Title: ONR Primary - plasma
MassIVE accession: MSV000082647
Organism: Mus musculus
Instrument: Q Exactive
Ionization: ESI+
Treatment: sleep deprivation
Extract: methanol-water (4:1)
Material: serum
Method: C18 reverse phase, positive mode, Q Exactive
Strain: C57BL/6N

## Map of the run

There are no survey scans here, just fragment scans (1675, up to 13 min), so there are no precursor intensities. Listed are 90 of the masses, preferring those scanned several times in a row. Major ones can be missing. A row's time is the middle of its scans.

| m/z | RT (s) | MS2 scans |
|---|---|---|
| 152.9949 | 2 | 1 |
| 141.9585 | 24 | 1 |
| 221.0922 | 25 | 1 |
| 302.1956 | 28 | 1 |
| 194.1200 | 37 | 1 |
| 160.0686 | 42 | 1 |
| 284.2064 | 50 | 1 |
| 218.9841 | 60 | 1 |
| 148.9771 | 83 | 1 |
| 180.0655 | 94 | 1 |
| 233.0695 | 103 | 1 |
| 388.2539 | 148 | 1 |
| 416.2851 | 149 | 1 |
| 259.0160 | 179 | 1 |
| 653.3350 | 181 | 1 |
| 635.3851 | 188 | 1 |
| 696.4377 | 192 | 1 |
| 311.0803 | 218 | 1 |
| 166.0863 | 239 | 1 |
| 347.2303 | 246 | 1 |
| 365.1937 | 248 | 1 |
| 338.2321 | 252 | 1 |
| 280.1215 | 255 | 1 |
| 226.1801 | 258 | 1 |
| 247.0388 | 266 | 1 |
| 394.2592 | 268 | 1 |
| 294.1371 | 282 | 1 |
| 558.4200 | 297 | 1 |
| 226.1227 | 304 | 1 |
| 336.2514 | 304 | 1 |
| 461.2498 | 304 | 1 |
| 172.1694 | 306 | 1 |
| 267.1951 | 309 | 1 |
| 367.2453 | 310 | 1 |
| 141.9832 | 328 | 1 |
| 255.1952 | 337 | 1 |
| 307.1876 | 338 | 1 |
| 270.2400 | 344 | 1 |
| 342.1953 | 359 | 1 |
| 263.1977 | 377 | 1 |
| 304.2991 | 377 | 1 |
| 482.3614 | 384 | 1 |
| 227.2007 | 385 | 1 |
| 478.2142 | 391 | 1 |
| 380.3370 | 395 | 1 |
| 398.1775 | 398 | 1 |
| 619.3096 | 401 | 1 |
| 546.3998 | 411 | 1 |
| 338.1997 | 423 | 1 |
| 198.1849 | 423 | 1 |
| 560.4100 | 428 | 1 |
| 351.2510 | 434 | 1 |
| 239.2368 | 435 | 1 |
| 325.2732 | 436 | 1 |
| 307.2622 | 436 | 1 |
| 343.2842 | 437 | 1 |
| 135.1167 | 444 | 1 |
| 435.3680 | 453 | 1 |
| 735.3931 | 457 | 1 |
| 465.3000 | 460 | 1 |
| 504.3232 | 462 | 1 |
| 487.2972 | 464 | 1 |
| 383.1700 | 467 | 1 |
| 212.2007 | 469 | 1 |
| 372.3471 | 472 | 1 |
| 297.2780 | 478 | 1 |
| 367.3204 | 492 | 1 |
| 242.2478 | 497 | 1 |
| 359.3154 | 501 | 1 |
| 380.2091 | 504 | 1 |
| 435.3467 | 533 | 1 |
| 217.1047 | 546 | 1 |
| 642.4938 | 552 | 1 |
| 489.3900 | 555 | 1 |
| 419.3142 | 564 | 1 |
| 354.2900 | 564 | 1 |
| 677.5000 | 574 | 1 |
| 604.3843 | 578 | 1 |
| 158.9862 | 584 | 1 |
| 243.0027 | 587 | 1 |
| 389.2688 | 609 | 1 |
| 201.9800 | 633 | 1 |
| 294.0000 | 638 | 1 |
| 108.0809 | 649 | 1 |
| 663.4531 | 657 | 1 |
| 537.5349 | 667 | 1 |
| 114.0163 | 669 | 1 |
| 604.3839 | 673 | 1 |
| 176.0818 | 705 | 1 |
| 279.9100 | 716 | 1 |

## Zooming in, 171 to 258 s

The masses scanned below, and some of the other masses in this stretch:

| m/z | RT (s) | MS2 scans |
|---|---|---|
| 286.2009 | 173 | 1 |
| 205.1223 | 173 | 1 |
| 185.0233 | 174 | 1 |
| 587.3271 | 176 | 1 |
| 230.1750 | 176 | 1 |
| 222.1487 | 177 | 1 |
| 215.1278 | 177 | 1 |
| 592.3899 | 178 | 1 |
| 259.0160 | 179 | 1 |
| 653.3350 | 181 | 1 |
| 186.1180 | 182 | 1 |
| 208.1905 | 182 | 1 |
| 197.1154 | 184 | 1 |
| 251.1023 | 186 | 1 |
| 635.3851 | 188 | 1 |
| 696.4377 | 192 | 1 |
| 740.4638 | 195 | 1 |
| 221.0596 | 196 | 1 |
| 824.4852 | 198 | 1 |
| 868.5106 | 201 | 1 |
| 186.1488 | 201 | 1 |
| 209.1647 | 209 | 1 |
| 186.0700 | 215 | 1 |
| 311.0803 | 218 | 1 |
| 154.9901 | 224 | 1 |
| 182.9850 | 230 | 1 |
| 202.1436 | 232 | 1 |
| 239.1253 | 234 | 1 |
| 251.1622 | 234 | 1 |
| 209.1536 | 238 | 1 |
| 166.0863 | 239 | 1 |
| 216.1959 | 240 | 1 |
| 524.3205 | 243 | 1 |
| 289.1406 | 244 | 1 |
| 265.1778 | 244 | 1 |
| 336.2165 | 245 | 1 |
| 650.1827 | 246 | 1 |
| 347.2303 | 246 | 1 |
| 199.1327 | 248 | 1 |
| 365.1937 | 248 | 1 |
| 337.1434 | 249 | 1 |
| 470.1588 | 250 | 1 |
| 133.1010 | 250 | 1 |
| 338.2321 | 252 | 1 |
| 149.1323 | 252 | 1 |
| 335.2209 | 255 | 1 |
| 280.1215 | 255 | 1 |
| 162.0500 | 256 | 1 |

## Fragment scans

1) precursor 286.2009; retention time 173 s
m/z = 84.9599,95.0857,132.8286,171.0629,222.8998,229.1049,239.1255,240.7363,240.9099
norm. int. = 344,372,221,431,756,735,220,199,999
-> Tentative composition C15H28NO4+. Another ion of the same compound would help confirm this. Much of the strong signal is not assigned to this ion.

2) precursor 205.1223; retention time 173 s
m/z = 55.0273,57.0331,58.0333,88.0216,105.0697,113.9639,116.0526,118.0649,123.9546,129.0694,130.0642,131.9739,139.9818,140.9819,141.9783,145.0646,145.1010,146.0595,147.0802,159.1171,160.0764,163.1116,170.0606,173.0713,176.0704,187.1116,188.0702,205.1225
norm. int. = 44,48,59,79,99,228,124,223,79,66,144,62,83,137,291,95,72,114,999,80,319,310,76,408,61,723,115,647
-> Composition C13H17O2+; not identified further.

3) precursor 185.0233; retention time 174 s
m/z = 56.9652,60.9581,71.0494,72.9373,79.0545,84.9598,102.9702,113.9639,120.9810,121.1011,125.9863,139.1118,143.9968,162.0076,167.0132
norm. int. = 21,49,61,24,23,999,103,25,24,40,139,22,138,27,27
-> Likely calcium adduct ion: CaC6H8N3Na+. Estimated probability 0.73.

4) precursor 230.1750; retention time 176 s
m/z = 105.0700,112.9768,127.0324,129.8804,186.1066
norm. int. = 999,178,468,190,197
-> Composition C12H24NO3+; not identified further.

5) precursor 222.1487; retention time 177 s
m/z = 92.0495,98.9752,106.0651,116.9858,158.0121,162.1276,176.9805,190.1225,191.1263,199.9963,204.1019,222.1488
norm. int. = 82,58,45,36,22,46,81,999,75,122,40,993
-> Tentative composition C13H20NO2+. This scan alone may not settle the call. Estimated probability 0.82.
Assigned peaks:
  222.1488: precursor
  190.1225: C12H16NO+ (CH4O lost)
  162.1276: C11H16N+ (C2H4O2 lost)
  106.0651: C7H8N+ (C6H12O2 lost)
  92.0495: C6H6N+ (C7H14O2 lost)

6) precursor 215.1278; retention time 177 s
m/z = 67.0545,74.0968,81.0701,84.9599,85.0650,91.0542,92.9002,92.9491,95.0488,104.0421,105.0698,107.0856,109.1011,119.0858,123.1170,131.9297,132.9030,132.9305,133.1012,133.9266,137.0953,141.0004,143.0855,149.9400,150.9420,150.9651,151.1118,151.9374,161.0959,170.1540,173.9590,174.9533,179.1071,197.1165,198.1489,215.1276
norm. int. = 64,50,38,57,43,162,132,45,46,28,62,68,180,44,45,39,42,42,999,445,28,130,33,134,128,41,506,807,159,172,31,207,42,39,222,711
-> Tentatively the lipid FA 11:2;O2 (C11H18O4, [M+H]+).

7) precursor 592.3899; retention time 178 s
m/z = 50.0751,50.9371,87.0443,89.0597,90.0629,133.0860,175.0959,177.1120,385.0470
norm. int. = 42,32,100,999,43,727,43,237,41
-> Ion C26H58NO13+, likely [M+NH4]+ of C26H54O13; structure open. Estimated probability 0.76. Class: Organooxygen compounds.
Assigned peaks:
  177.1120: C8H17O4+
  175.0959: C8H15O4+
  133.0860: C6H13O3+
  89.0597: C4H9O2+
  87.0443: C4H7O2+
Ranked candidates for C26H54O13 [M+NH4]+:
  CCOCCOCCOCCOCCOCCOCCOCCOCCOCCOCCOCCOCCO, p=43%
  OCCOCCOCCOCCOCCOCCCCOCCOCCOCCOCCOCCOCCO, p=5%
  not listed, p=52%

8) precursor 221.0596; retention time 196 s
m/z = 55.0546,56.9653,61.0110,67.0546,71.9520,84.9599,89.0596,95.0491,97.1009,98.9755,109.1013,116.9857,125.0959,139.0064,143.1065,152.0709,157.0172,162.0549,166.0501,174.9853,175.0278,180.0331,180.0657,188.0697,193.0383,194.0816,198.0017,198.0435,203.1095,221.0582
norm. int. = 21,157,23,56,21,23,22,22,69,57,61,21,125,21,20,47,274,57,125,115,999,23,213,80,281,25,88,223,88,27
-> Low-mass fragments fit 109.1013 C8H13+, 67.0546 C5H7+. No formula scored well. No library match.

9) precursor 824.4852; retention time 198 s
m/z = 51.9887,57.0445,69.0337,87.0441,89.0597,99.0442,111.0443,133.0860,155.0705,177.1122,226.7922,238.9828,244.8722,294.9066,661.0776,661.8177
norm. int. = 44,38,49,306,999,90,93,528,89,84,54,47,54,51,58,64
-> Tentative composition C36H74NO19+. Estimated probability 0.59.
Assigned peaks:
  177.1122: C8H17O4+
  155.0705: C8H11O3+
  133.0860: C6H13O3+
  111.0443: C6H7O2+
  99.0442: C5H7O2+
  89.0597: C4H9O2+
  87.0441: C4H7O2+
  69.0337: C4H5O+
Ranked candidates for C36H70O19 [M+NH4]+:
  OCCOCCOCCOCCOCCOCCOCCOCCOC1COC2C(OCCOCCOCCOCCOCCOCCOCCO)COC12 (in silico), p=9%
  OCCOCCOCCOCCOCCOCCOCCOCCOCCOC1COC2C(OCCOCCOCCOCCOCCOCCO)COC12 (in silico), p=3%
  not listed, p=88%

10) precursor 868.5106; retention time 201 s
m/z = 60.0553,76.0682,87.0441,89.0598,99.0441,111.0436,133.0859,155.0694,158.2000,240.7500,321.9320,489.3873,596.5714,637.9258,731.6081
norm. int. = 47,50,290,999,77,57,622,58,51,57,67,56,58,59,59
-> Low-mass fragments fit 133.0859 C6H13O3+, 111.0436 C6H7O2+, 99.0441 C5H7O2+, 89.0598 C4H9O2+, 87.0441 C4H7O2+. Possible markers: 133.0859 (polyethylene glycol unit), 89.0598 (polyethylene glycol unit). No formula scored well. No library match.

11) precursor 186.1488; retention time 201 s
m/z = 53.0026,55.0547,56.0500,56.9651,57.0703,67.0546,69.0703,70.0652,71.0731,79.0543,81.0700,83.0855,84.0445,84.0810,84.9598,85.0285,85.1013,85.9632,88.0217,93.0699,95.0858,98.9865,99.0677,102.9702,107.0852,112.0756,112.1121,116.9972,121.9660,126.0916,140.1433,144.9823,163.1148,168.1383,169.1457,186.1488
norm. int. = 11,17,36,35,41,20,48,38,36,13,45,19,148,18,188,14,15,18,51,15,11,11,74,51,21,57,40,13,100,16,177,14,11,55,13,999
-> Ion C10H20NO2+, likely [M+H]+ of C10H19NO2; structure open. Estimated probability 0.91.
Assigned peaks:
  186.1488: precursor
  168.1383: C10H18NO+ (H2O lost)
  140.1433: C9H18N+ (CH2O2 lost)
  126.0916: C7H12NO+ (C3H8O lost)
  112.1121: C7H14N+ (C3H6O2 lost)
  112.0756: C6H10NO+ (C4H10O lost)
  107.0852: C8H11+
  95.0858: C7H11+ (C3H9NO2 lost)
  93.0699: C7H9+
  85.1013: C6H13+ (C4H7NO2 lost)
  85.0285: C4H5O2+ (C6H15N lost)
  84.0810: C5H10N+ (C5H10O2 lost)
  84.0445: C4H6NO+ (C6H14O lost)
  83.0855: C6H11+ (C4H9NO2 lost)
  81.0700: C6H9+ (C4H11NO2 lost)
  79.0543: C6H7+
  70.0652: C4H8N+ (C6H12O2 lost)
  69.0703: C5H9+ (C5H11NO2 lost)
  67.0546: C5H7+ (C5H13NO2 lost)
  57.0703: C4H9+ (C6H11NO2 lost)
  56.0500: C3H6N+ (C7H14O2 lost)
  55.0547: C4H7+ (C6H13NO2 lost)
  53.0026: C3HO+

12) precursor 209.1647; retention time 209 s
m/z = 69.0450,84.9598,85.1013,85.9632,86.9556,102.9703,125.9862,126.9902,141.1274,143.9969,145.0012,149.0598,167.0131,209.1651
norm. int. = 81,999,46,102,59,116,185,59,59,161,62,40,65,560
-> Tentative composition C12H21N2O+. Much of the strong signal is not assigned to this ion.

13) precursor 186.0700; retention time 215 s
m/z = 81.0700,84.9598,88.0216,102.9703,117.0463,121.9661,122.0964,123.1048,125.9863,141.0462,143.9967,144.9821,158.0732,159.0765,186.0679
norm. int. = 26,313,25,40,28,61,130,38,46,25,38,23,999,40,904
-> Ion C9H13ClNO+, likely [M+H]+ of C9H12ClNO; structure open. Estimated probability 0.79.
Assigned peaks:
  186.0679: precursor
  158.0732: C8H13ClN+ (CO lost)
  122.0964: C8H12N+ (CHClO lost)
Ranked candidates for C9H12ClNO [M+H]+:
  2-[(Z)-1-chlorobut-2-enylidene]pyrrolidine-1-carbaldehyde, CC=CC(Cl)=C1CCCN1C=O, p=6%
  2-(4-chloro-5-propan-2-yl-2H-pyrrol-3-yl)acetaldehyde, CC(C)C1=NCC(CC=O)=C1Cl, p=5%
  C=C(Cl)C=CC(=C)C(C)NC=O, p=4%
  not listed, p=85%

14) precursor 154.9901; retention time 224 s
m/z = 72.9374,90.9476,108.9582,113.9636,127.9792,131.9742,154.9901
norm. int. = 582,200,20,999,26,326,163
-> Likely inorganic or metal-containing ion. Estimated probability 0.80.

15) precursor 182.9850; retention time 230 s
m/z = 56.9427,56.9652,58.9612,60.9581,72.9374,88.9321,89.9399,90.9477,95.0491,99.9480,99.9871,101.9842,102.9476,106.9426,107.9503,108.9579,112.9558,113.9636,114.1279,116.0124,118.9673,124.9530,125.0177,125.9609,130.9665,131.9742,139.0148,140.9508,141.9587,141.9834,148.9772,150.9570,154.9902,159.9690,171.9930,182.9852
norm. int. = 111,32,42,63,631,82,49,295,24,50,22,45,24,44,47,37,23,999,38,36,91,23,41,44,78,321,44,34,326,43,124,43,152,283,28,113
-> Likely inorganic or metal-containing ion. Estimated probability 0.80.

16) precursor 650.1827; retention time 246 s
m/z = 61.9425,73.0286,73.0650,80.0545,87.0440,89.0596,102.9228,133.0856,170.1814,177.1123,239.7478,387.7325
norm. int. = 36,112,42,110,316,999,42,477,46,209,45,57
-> Low-mass fragments fit 133.0856 C6H13O3+, 89.0596 C4H9O2+, 87.0440 C4H7O2+, 73.0286 C3H5O2+. Possible markers: 133.0856 (polyethylene glycol unit), 89.0596 (polyethylene glycol unit). Formula candidates: C28H32N3O15+, score 0.44. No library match.

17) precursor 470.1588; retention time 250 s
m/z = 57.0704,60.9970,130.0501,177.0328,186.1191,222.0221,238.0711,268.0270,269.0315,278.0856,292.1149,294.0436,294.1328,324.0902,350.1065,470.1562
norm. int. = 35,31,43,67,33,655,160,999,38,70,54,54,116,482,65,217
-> Formula candidates: C20H28N3O8S+, score 0.57. If right, neutral C20H27N3O8S, [M+H]+. If C20H28N3O8S+: peaks explained: 350.1065 C17H20NO5S+, 324.0902 C15H18NO5S+, 294.1328 C15H20NO5+, 294.0436 C13H12NO5S+, 278.0856 C14H16NO3S+, 268.0270 C11H10NO5S+, 238.0711 C11H12NO5+, 222.0221 C10H8NO3S+, 130.0501 C5H8NO3+. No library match.

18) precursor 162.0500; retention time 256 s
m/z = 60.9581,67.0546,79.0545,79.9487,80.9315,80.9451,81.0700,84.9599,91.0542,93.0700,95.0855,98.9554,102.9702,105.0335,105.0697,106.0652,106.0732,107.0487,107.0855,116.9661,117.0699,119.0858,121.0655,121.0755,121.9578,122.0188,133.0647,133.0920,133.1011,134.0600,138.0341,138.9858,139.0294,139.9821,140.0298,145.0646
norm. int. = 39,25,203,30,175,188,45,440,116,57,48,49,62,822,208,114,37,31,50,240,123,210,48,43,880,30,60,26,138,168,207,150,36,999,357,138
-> Low-mass fragments fit 117.0699 C9H9+, 91.0542 C7H7+. No formula scored well. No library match.

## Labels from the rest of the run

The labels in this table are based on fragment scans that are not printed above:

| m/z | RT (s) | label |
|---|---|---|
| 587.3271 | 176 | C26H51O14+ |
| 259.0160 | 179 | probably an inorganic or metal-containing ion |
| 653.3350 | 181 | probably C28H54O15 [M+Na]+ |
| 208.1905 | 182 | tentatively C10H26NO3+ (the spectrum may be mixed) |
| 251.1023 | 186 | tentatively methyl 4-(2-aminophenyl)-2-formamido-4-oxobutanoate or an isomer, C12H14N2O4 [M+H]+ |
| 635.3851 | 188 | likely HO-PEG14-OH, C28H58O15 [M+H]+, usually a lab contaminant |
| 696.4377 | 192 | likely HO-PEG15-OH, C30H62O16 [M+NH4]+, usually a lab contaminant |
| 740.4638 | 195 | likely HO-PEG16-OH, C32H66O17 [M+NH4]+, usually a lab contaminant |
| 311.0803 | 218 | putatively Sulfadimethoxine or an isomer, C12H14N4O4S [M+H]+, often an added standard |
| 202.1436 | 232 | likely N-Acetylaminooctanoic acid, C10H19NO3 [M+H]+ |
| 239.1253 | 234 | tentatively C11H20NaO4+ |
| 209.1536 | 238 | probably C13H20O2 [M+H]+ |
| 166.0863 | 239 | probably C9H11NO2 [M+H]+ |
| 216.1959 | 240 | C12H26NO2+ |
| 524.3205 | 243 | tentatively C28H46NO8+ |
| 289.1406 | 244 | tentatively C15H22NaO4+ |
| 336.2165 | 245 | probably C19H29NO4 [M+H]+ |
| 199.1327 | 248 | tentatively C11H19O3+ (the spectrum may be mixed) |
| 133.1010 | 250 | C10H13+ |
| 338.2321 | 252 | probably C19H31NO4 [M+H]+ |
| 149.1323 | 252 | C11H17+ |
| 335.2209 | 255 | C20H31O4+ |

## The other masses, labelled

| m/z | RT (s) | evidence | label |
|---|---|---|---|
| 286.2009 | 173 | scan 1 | tentatively C15H28NO4+ (the spectrum may be mixed) |
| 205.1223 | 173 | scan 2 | probably C13H17O2+ |
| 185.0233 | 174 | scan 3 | probably a calcium adduct ion |
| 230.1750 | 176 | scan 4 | probably C12H24NO3+ |
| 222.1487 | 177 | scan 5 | tentatively C13H20NO2+ |
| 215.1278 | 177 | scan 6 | tentatively FA 11:2;O2, C11H18O4 [M+H]+ |
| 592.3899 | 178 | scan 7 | probably C26H54O13 [M+NH4]+ |
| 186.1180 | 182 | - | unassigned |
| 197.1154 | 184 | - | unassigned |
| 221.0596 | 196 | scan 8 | unassigned |
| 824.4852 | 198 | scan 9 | tentatively C36H74NO19+, in a PEG-type series, so probably a contaminant |
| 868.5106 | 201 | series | probably a PEG-type polymer or detergent, in a series 44.026 Da apart in neutral mass |
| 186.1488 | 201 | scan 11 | probably C10H19NO2 [M+H]+ |
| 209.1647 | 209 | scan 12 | tentatively C12H21N2O+ (the spectrum may be mixed) |
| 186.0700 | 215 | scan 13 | probably C9H12ClNO [M+H]+ |
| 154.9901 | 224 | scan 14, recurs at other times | probably an inorganic or metal-containing ion (perhaps background, or a peak's tail) |
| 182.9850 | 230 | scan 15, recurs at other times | probably an inorganic or metal-containing ion (perhaps background, or a peak's tail) |
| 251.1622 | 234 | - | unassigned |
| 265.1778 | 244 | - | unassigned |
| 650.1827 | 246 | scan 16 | unassigned |
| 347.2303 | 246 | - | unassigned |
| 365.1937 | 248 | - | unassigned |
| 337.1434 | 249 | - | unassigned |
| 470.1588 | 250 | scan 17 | unassigned |
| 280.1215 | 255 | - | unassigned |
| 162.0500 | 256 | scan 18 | unassigned |